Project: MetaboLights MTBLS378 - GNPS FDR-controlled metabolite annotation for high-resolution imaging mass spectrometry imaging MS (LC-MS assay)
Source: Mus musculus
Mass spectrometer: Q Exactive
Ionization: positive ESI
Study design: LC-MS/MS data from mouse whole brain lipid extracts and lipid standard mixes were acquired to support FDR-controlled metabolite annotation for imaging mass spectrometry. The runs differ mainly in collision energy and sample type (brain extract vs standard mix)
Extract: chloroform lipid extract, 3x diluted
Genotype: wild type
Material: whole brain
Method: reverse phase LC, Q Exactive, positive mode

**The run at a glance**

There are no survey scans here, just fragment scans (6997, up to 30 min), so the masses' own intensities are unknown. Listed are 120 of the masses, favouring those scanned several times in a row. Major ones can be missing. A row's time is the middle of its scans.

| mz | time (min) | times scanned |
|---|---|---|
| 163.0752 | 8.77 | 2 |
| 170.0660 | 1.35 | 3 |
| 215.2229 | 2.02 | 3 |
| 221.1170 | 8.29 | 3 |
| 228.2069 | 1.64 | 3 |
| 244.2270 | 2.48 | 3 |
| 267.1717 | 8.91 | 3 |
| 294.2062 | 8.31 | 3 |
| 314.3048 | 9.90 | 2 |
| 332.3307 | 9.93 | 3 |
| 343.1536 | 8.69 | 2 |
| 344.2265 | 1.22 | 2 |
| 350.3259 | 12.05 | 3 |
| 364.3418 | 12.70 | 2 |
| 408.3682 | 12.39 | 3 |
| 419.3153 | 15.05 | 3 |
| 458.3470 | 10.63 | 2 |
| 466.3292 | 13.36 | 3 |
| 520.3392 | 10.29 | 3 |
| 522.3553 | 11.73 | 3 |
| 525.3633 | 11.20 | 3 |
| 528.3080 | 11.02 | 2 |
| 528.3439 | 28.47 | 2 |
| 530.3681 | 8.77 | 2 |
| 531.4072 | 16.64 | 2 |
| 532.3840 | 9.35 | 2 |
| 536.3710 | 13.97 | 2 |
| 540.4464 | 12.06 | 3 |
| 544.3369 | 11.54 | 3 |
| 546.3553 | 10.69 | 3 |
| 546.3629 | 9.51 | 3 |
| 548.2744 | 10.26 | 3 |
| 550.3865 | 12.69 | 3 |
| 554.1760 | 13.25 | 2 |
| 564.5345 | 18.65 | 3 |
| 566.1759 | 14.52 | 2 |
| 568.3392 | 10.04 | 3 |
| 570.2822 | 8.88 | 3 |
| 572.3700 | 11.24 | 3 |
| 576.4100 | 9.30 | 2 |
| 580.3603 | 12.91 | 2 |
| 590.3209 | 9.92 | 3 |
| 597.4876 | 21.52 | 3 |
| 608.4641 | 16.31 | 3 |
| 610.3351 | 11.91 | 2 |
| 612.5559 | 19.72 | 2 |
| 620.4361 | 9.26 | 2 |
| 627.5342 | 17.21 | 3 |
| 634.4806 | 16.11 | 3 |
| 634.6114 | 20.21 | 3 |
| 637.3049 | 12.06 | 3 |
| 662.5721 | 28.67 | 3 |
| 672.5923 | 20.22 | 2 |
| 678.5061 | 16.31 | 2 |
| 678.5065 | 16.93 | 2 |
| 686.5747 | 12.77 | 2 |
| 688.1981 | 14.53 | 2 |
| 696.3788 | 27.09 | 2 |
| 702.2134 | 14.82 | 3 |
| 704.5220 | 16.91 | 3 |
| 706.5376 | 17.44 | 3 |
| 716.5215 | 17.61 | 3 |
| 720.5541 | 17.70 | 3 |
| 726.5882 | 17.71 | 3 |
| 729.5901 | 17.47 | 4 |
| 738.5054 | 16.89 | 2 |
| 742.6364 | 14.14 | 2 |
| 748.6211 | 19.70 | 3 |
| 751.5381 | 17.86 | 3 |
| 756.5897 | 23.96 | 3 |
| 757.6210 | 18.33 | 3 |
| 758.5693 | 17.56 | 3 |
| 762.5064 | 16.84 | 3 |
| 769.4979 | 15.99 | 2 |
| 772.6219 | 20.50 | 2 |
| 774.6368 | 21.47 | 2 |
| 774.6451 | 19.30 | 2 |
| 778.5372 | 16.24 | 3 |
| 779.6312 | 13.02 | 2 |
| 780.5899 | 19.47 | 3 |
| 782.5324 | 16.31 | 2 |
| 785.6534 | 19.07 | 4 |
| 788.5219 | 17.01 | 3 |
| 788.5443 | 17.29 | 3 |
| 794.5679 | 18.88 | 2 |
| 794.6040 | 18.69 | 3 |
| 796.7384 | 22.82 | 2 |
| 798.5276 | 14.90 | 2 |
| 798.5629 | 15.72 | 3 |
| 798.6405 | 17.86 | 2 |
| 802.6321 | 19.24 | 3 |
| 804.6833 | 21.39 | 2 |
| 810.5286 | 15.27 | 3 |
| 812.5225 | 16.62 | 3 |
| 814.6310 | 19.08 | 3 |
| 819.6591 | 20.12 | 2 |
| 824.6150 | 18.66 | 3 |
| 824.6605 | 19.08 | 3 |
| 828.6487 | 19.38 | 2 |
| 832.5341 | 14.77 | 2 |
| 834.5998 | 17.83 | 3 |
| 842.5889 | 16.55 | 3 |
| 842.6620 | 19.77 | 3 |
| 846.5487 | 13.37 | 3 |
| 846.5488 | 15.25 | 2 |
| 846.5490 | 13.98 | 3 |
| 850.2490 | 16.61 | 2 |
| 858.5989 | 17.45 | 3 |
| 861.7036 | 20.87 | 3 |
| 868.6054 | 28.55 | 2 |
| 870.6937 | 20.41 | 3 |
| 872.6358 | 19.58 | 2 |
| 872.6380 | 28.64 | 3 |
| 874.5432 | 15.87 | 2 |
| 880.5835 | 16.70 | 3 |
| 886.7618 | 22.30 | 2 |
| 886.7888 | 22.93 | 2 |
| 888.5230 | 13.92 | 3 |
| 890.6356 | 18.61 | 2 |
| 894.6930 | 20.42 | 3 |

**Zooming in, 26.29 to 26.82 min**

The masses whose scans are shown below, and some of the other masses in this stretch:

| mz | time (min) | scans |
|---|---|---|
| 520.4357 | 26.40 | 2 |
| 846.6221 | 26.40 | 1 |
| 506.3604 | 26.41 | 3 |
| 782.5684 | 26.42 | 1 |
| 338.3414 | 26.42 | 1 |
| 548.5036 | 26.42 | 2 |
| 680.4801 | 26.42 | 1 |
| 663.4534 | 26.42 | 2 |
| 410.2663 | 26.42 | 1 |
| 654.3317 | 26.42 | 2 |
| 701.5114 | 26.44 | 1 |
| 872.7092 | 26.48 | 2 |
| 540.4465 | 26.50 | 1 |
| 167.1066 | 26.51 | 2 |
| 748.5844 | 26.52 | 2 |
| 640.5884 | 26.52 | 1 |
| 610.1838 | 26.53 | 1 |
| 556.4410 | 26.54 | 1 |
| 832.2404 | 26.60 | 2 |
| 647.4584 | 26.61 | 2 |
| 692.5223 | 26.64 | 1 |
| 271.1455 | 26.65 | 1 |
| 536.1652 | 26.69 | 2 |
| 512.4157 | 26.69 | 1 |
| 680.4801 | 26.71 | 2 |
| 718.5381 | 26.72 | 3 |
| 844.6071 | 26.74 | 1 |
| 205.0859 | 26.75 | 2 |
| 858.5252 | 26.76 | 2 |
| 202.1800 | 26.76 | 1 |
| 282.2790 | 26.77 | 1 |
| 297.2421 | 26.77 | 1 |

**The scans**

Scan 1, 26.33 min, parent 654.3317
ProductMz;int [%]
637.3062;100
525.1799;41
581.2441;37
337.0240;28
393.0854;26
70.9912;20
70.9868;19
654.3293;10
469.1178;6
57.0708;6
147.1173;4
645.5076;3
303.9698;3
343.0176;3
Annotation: [M+NH4]+ of C33H50O8P2; best candidate, uncertain: CC(C)(C)c1ccc(OP2(=O)OCC3(CO2)COP(=O)(Oc2ccc(C(C)(C)C)cc2C(C)(C)C)OC3)c(C(C)(C)C)c1. (p = 0.63).
Structure candidates for C33H50O8P2 [M+NH4]+, most likely first: CC(C)(C)c1ccc(OP2(=O)OCC3(CO2)COP(=O)(Oc2ccc(C(C)(C)C)cc2C(C)(C)C)OC3)c(C(C)(C)C)c1: 0.63 | none of these: 0.37
Peak formulas, by exact mass: m/z 57.0708 C4H9+ | m/z 337.0240 C11H15O8P2+ | m/z 469.1178 C21H27O8P2+ (C12H27N lost) | m/z 581.2441 C29H43O8P2+ (C4H11N lost) | m/z 637.3062 C33H51O8P2+ (NH3 lost) | m/z 654.3293 C33H54NO8P2+ (precursor)

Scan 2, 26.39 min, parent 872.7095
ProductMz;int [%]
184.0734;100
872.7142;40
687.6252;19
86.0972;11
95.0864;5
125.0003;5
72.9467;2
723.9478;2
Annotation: Level 3: PC 42:1 | C50H98NO8P | [M+H]+.
Peak formulas, by exact mass: m/z 86.0972 C5H12N+ | m/z 95.0864 C7H11+ | m/z 125.0003 C2H6O4P+ | m/z 872.7142 C50H99NO8P+ (precursor)

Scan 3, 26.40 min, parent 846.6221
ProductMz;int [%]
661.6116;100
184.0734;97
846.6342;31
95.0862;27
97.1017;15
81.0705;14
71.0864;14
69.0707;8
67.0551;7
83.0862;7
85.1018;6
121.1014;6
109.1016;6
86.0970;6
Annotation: Level 3: PS 40:1 | C46H88NO10P | [M+H]+.
Peak formulas, by exact mass: m/z 67.0551 C5H7+ | m/z 69.0707 C5H9+ | m/z 71.0864 C5H11+ | m/z 81.0705 C6H9+ | m/z 83.0862 C6H11+ | m/z 85.1018 C6H13+ | m/z 95.0862 C7H11+ | m/z 97.1017 C7H13+ | m/z 109.1016 C8H13+ | m/z 121.1014 C9H13+ | m/z 846.6342 C46H89NO10P+ (precursor)

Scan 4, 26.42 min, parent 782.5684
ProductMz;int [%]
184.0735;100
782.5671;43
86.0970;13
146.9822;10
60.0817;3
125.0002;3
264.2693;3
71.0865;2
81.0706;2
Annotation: Ion formula C42H82NNaO8P+; adduct and structure open. (p = 0.95). Likely class: Glycerophospholipids.
Peak formulas, by exact mass: m/z 86.0970 C5H12N+ | m/z 146.9822 C2H5NaO4P+ | m/z 782.5671 C42H82NNaO8P+ (precursor)

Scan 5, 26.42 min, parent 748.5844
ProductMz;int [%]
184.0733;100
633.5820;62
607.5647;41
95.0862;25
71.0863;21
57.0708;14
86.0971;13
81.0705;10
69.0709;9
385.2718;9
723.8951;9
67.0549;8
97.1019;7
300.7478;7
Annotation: Ion formula C41H83NO8P+; adduct and structure open. (p = 0.99). Likely class: Glycerophospholipids.
Peak formulas, by exact mass: m/z 57.0708 C4H9+ | m/z 67.0549 C5H7+ | m/z 69.0709 C5H9+ | m/z 71.0863 C5H11+ | m/z 81.0705 C6H9+ | m/z 86.0971 C5H12N+ | m/z 95.0862 C7H11+ | m/z 97.1019 C7H13+ | m/z 385.2718 C18H42O6P+

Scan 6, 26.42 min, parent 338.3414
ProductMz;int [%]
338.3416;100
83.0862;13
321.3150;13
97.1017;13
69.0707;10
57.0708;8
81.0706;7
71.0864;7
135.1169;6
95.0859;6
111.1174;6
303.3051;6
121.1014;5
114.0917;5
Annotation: Ion C22H44NO+, likely [M+H]+ of C22H43NO; structure open. (p = 0.95). Likely class: Fatty Acyls.
Peak formulas, by exact mass: m/z 57.0708 C4H9+ | m/z 69.0707 C5H9+ | m/z 71.0864 C5H11+ | m/z 81.0706 C6H9+ | m/z 83.0862 C6H11+ | m/z 95.0859 C7H11+ | m/z 97.1017 C7H13+ | m/z 111.1174 C8H15+ | m/z 114.0917 C6H12NO+ | m/z 121.1014 C9H13+ | m/z 135.1169 C10H15+ | m/z 303.3051 C22H39+ (H2O + NH3 lost) | m/z 338.3416 C22H44NO+ (precursor)

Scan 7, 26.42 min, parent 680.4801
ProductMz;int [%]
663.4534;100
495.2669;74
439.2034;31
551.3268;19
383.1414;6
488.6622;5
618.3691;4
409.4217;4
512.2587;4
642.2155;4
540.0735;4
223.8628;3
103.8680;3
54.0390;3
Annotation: Tentative composition C42H67NO4P+.

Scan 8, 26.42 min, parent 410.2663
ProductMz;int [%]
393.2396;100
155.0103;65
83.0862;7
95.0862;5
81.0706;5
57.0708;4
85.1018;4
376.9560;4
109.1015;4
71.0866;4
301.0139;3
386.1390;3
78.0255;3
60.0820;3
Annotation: Tentative composition C19H41NO6P+.

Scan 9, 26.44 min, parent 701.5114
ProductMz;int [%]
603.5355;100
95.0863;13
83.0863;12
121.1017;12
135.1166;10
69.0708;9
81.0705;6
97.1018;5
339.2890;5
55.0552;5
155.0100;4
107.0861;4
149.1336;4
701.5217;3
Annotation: Ion C39H74O8P+, likely [M+H]+ of C39H73O8P; structure open. (p = 0.99). Likely class: Glycerophospholipids.
Peak formulas, by exact mass: m/z 55.0552 C4H7+ | m/z 69.0708 C5H9+ | m/z 81.0705 C6H9+ | m/z 83.0863 C6H11+ | m/z 95.0863 C7H11+ | m/z 97.1018 C7H13+ | m/z 121.1017 C9H13+ | m/z 135.1166 C10H15+ | m/z 155.0100 C3H8O5P+ | m/z 603.5355 C39H71O4+ (H3PO4 lost) | m/z 701.5217 C39H74O8P+ (precursor)

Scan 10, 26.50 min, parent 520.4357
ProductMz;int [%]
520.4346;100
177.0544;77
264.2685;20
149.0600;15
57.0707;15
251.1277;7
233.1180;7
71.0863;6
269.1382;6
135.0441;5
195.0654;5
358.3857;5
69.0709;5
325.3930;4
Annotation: By mass alone: 71.0863 C5H11+, 57.0707 C4H9+.

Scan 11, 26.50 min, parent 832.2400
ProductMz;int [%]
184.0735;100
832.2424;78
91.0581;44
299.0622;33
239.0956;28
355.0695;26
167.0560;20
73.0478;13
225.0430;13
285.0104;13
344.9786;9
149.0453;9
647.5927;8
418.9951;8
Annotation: Likely siloxane background ion. (p = 0.95)

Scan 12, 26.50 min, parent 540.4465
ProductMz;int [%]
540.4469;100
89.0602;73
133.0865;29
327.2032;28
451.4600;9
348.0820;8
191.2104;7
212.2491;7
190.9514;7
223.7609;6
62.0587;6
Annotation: Tentatively CCCCCCCCCCCCCCOCCOCCOCCOCCOCCOCCOCCO or a related isomer (C28H58O8, [M+NH4]+). (p = 0.57). Likely class: Organooxygen compounds.
Peak formulas, by exact mass: m/z 327.2032 C14H31O8+ | m/z 540.4469 C28H62NO8+ (precursor)

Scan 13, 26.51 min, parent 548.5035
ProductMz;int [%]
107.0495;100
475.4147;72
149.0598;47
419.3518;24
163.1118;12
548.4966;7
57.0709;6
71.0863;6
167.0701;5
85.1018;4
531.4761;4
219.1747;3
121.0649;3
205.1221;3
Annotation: [M+NH4]+ of C35H62O3; probably Irganox 1076, CCCCCCCCCCCCCCCCCCOC(=O)CCc1cc(C(C)(C)C)c(O)c(C(C)(C)C)c1 or a near isomer. (p = 0.72). Likely class: Fatty Acyls.
Peak formulas, by exact mass: m/z 57.0709 C4H9+ | m/z 71.0863 C5H11+ | m/z 107.0495 C7H7O+ | m/z 149.0598 C9H9O2+ | m/z 163.1118 C11H15O+ | m/z 167.0701 C9H11O3+ | m/z 475.4147 C31H55O3+ (C4H11N lost)

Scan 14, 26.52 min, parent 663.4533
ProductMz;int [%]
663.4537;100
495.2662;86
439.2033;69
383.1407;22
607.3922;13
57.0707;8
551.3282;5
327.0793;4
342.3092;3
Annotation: [M+H]+ of C42H63O4P; probably Tris(2,4-di-tert-butylphenyl)phosphate, CC(C)(C)c1ccc(OP(=O)(Oc2ccc(C(C)(C)C)cc2C(C)(C)C)Oc2ccc(C(C)(C)C)cc2C(C)(C)C)c(C(C)(C)C)c1 or a near isomer. (p = 0.82). Likely class: Organic phosphoric acids and derivatives.
Structure candidates for C42H63O4P [M+H]+, most likely first: Tris(2,4-di-tert-butylphenyl)phosphate, CC(C)(C)c1ccc(OP(=O)(Oc2ccc(C(C)(C)C)cc2C(C)(C)C)Oc2ccc(C(C)(C)C)cc2C(C)(C)C)c(C(C)(C)C)c1: 0.43 | tris(3,5-ditert-butylphenyl) phosphate, CC(C)(C)c1cc(OP(=O)(Oc2cc(C(C)(C)C)cc(C(C)(C)C)c2)Oc2cc(C(C)(C)C)cc(C(C)(C)C)c2)cc(C(C)(C)C)c1: 0.03 | none of these: 0.54
Peak formulas, by exact mass: m/z 57.0707 C4H9+ | m/z 327.0793 C18H16O4P+ | m/z 383.1407 C22H24O4P+ | m/z 439.2033 C26H32O4P+ | m/z 495.2662 C30H40O4P+ (C12H24 lost) | m/z 607.3922 C38H56O4P+ (C4H8 lost) | m/z 663.4537 C42H64O4P+ (precursor)

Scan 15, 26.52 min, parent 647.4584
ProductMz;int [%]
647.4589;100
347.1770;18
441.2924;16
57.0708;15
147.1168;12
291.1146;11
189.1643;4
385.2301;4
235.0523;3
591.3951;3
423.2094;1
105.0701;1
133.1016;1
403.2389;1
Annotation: Ion C42H64O3P+, likely [M+H]+ of C42H63O3P; structure open. (p = 0.95). Likely class: Benzene and substituted derivatives.
Peak formulas, by exact mass: m/z 57.0708 C4H9+ | m/z 105.0701 C8H9+ | m/z 133.1016 C10H13+ | m/z 147.1168 C11H15+ | m/z 189.1643 C14H21+ | m/z 235.0523 C12H12O3P+ | m/z 291.1146 C16H20O3P+ | m/z 423.2094 C26H32O3P+ | m/z 647.4589 C42H64O3P+ (precursor)

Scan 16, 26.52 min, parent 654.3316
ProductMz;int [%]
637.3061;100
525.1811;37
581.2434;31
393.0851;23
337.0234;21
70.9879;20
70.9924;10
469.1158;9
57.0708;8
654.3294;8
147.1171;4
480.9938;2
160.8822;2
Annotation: [M+NH4]+ of C33H50O8P2; best candidate, uncertain: CC(C)(C)c1ccc(OP2(=O)OCC3(CO2)COP(=O)(Oc2ccc(C(C)(C)C)cc2C(C)(C)C)OC3)c(C(C)(C)C)c1. (p = 0.64).
Structure candidates for C33H50O8P2 [M+NH4]+, most likely first: CC(C)(C)c1ccc(OP2(=O)OCC3(CO2)COP(=O)(Oc2ccc(C(C)(C)C)cc2C(C)(C)C)OC3)c(C(C)(C)C)c1: 0.64 | none of these: 0.36
Peak formulas, by exact mass: m/z 57.0708 C4H9+ | m/z 525.1811 C25H35O8P2+ (C8H19N lost) | m/z 581.2434 C29H43O8P2+ (C4H11N lost) | m/z 637.3061 C33H51O8P2+ (NH3 lost) | m/z 654.3294 C33H54NO8P2+ (precursor)

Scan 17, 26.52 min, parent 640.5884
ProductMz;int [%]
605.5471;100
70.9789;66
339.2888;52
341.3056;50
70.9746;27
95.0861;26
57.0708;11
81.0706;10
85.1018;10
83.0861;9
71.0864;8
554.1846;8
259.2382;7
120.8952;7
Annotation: Ion formula C39H78NO5+; adduct and structure open.

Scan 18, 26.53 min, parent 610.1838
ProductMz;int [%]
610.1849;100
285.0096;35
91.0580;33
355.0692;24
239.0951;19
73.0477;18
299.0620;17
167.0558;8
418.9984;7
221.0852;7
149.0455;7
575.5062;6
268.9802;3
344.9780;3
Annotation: Likely siloxane background ion. (p = 0.95)

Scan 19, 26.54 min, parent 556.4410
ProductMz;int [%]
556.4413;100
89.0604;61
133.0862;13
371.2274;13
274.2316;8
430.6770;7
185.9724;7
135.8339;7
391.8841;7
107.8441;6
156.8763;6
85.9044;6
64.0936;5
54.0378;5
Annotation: Tentative composition C28H62NO9+. (p = 0.60). Likely class: Organooxygen compounds.
Structure candidates for C28H58O9 [M+NH4]+, most likely first: Octaethylene glycol monododecyl ether, CCCCCCCCCCCCOCCOCCOCCOCCOCCOCCOCCOCCO: 0.41 | none of these: 0.59
Peak formulas, by exact mass: m/z 89.0604 C4H9O2+ | m/z 133.0862 C6H13O3+ | m/z 556.4413 C28H62NO9+ (precursor)

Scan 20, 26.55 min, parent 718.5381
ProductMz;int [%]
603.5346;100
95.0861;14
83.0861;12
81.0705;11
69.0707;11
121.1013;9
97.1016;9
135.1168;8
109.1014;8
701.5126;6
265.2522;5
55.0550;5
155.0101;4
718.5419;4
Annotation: Ion formula C39H77NO8P+; adduct and structure open.

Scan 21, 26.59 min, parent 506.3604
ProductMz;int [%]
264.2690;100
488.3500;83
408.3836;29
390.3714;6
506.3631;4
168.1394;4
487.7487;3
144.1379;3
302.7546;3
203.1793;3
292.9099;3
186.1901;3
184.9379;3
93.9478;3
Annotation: Likely the lipid CerP 26:1;O2 (C26H52NO6P, [M+H]+). (p = 0.80).
Peak formulas, by exact mass: m/z 168.1394 C10H18NO+ | m/z 264.2690 C18H34N+ | m/z 408.3836 C26H50NO2+ (H3PO4 lost) | m/z 488.3500 C26H51NO5P+ (H2O lost) | m/z 506.3631 C26H53NO6P+ (precursor)

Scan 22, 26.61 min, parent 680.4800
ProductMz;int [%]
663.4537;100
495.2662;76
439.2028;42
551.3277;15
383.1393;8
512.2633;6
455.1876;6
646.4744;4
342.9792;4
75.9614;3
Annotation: Tentative composition C42H67NO4P+. This ion alone may not settle the call. (p = 0.66).
Peak formulas, by exact mass: m/z 495.2662 C30H40O4P+ (C12H27N lost) | m/z 663.4537 C42H64O4P+ (NH3 lost)

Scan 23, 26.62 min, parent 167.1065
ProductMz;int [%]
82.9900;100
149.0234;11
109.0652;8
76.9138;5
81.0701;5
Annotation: Tentative composition C10H15O2+. A better scan would help confirm this. Some main peaks are unassigned, so the spectrum may be mixed.

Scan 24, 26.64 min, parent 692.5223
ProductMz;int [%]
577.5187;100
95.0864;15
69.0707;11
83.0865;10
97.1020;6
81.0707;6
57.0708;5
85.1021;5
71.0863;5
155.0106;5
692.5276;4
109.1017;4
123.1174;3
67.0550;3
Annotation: Ion formula C37H75NO8P+; adduct and structure open.

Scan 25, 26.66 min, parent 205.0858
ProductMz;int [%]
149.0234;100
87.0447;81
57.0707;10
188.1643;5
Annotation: [M+H-H2O]+ of C12H14O4; probably Monobutyl phthalate, CCCCOC(=O)c1ccccc1C(=O)O or a near isomer. (p = 0.80).
Structure candidates for C12H14O4 [M+H-H2O]+, most likely first: Monobutyl phthalate, CCCCOC(=O)c1ccccc1C(=O)O: 0.47 | none of these: 0.53
Peak formulas, by exact mass: m/z 57.0707 C4H9+ (C8H4O3 lost) | m/z 87.0447 C4H7O2+ (C8H6O lost) | m/z 149.0234 C8H5O3+ (C4H8 lost)

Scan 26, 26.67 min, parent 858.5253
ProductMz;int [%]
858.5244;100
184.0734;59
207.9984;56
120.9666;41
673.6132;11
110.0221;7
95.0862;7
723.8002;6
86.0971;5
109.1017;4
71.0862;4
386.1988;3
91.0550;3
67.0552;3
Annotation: Ion formula C46H78NNaO10P+; adduct and structure open. (p = 0.93). Likely class: Glycerophospholipids.
Peak formulas, by exact mass: m/z 67.0552 C5H7+ | m/z 71.0862 C5H11+ | m/z 86.0971 C5H12N+ | m/z 91.0550 C7H7+ | m/z 95.0862 C7H11+ | m/z 109.1017 C8H13+ | m/z 110.0221 C3H5NNaO2+ | m/z 207.9984 C3H8NNaO6P+ | m/z 386.1988 C22H28NO5+ | m/z 858.5244 C46H78NNaO10P+ (precursor)

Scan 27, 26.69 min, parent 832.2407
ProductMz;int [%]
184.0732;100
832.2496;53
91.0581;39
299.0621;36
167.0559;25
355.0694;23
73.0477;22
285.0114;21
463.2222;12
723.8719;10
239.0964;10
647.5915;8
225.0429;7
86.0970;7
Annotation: Likely siloxane background ion. (p = 0.95)

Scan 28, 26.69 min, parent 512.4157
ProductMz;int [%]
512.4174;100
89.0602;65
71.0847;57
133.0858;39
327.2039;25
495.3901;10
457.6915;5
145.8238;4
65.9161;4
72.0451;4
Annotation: Tentatively Dodecylheptaglycol, CCCCCCCCCCCCOCCOCCOCCOCCOCCOCCOCCO or a related isomer (C26H54O8, [M+NH4]+). (p = 0.52). Likely class: Organooxygen compounds.
Structure candidates for C26H54O8 [M+NH4]+, most likely first: Dodecylheptaglycol, CCCCCCCCCCCCOCCOCCOCCOCCOCCOCCOCCO: 0.40 | none of these: 0.60
Peak formulas, by exact mass: m/z 89.0602 C4H9O2+ | m/z 133.0858 C6H13O3+ | m/z 327.2039 C14H31O8+ (C12H27N lost) | m/z 495.3901 C26H55O8+ (NH3 lost) | m/z 512.4174 C26H58NO8+ (precursor)

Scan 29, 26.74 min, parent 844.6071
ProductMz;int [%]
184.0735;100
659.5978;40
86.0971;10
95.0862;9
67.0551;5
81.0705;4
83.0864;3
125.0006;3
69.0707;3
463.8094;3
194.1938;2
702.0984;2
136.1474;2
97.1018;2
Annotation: [M+H]+ of PS 40:2, C46H86NO10P (rule-based lipid annotation).
Peak formulas, by exact mass: m/z 67.0551 C5H7+ | m/z 95.0862 C7H11+ | m/z 659.5978 C43H79O4+ (C3H8NO6P lost)

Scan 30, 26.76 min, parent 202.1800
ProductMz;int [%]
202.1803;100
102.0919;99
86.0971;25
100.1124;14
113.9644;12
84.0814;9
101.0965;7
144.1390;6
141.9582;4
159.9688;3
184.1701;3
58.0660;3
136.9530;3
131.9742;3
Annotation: Ion formula C11H24NO2+; adduct and structure open. (p = 1.00).
Structure candidates for C11H20O2 [M+NH4]+, most likely first: Cyclohexyl isovalerate, CC(C)CC(=O)OC1CCCCC1: 0.27 | none of these: 0.73
Peak formulas, by exact mass: m/z 84.0814 C5H10N+ (C6H14O2 lost) | m/z 86.0971 C5H12N+ (C6H12O2 lost) | m/z 100.1124 C6H14N+ (C5H10O2 lost) | m/z 101.0965 C6H13O+ (C5H11NO lost) | m/z 102.0919 C5H12NO+ (C6H12O lost) | m/z 144.1390 C8H18NO+ (C3H6O lost) | m/z 202.1803 C11H24NO2+ (precursor)

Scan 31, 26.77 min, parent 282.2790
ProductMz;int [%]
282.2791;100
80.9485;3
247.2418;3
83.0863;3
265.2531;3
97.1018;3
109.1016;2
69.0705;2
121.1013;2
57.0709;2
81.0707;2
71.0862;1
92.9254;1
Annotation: Ion formula C18H36NO+; adduct and structure open. (p = 0.99). Likely class: Fatty Acyls. May be an in-source fragment.
Peak formulas, by exact mass: m/z 57.0709 C4H9+ | m/z 69.0705 C5H9+ | m/z 71.0862 C5H11+ | m/z 81.0707 C6H9+ | m/z 83.0863 C6H11+ (C12H25NO lost) | m/z 97.1018 C7H13+ (C11H23NO lost) | m/z 109.1016 C8H13+ (C10H23NO lost) | m/z 121.1013 C9H13+ | m/z 265.2531 C18H33O+ (NH3 lost) | m/z 282.2791 C18H36NO+ (precursor)

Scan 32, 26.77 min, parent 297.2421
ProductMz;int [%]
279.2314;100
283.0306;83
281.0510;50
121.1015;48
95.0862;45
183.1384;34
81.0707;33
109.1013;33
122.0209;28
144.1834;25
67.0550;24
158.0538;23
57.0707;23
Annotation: Ion formula C18H33O3+; adduct and structure open.

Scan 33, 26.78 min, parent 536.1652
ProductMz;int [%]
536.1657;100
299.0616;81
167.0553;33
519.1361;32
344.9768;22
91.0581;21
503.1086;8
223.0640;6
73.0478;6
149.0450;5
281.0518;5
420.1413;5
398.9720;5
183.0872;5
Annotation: Likely siloxane background ion. (p = 0.95)

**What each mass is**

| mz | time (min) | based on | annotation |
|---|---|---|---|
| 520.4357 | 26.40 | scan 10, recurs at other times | unassigned (perhaps background, or a peak's tail) |
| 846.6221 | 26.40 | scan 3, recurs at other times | PS 40:1, C46H88NO10P [M+H]+ (perhaps background, or a peak's tail) |
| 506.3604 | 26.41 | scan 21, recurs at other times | likely CerP 26:1;O2, C26H52NO6P [M+H]+, often an added standard (perhaps background, or a peak's tail) |
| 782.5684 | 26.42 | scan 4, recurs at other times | C42H82NNaO8P+ (perhaps background, or a peak's tail) |
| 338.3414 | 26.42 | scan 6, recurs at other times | probably C22H43NO [M+H]+ (perhaps background, or a peak's tail) |
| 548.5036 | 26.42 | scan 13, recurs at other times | likely Irganox 1076 or an isomer, C35H62O3 [M+NH4]+, usually a lab contaminant (perhaps background, or a peak's tail) |
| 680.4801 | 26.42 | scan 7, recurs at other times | tentatively C42H67NO4P+ (perhaps background, or a peak's tail) |
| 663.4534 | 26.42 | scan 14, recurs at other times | likely Tris(2,4-di-tert-butylphenyl)phosphate or an isomer, C42H63O4P [M+H]+, usually a lab contaminant (perhaps background, or a peak's tail) |
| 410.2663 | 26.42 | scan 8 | tentatively C19H41NO6P+ |
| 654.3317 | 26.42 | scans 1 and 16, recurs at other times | tentatively CC(C)(C)c1ccc(OP2(=O)OCC3(CO2)COP(=O)(Oc2ccc(C(C)(C)C)cc2C(C)(C)C)OC3)c(C(C)(C)C)c1, C33H50O8P2 [M+NH4]+, usually a lab contaminant (perhaps background, or a peak's tail) |
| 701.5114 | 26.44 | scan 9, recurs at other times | probably C39H73O8P [M+H]+ (perhaps background, or a peak's tail) |
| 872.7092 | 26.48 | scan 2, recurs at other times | PC 42:1, C50H98NO8P [M+H]+ (perhaps background, or a peak's tail) |
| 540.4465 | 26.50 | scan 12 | tentatively CCCCCCCCCCCCCCOCCOCCOCCOCCOCCOCCOCCO or an isomer, C28H58O8 [M+NH4]+, usually a lab contaminant |
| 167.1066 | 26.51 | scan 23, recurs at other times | tentatively C10H15O2+ (the spectrum may be mixed) (perhaps background, or a peak's tail) |
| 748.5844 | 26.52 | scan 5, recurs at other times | C41H83NO8P+ (perhaps background, or a peak's tail) |
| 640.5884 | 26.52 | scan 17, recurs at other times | probably C39H78NO5+ (perhaps background, or a peak's tail) |
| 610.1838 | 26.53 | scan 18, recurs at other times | probably a siloxane background ion (perhaps background, or a peak's tail) |
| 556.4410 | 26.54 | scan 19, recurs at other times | tentatively C28H62NO9+ (perhaps background, or a peak's tail) |
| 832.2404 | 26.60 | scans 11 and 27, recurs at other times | probably a siloxane background ion (perhaps background, or a peak's tail) |
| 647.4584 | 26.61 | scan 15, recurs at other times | probably C42H63O3P [M+H]+ (perhaps background, or a peak's tail) |
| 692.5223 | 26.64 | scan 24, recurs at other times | probably C37H75NO8P+ (perhaps background, or a peak's tail) |
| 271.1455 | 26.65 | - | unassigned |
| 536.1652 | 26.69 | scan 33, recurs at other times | probably a siloxane background ion (perhaps background, or a peak's tail) |
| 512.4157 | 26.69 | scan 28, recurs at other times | tentatively Dodecylheptaglycol or an isomer, C26H54O8 [M+NH4]+, usually a lab contaminant (perhaps background, or a peak's tail) |
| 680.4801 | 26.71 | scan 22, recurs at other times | tentatively C42H67NO4P+ (perhaps background, or a peak's tail) |
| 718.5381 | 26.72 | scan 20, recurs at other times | probably C39H77NO8P+ (perhaps background, or a peak's tail) |
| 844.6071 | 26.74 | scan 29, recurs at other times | PS 40:2, C46H86NO10P [M+H]+ (perhaps background, or a peak's tail) |
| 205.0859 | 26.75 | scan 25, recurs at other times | likely Monobutyl phthalate or an isomer, C12H14O4 [M+H-H2O]+, usually a lab contaminant (perhaps background, or a peak's tail) |
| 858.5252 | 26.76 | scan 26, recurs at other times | C46H78NNaO10P+ (perhaps background, or a peak's tail) |
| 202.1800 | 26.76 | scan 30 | C11H24NO2+ |
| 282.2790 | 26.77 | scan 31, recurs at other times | C18H36NO+ (perhaps background, or a peak's tail) |
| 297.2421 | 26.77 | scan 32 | probably C18H33O3+ |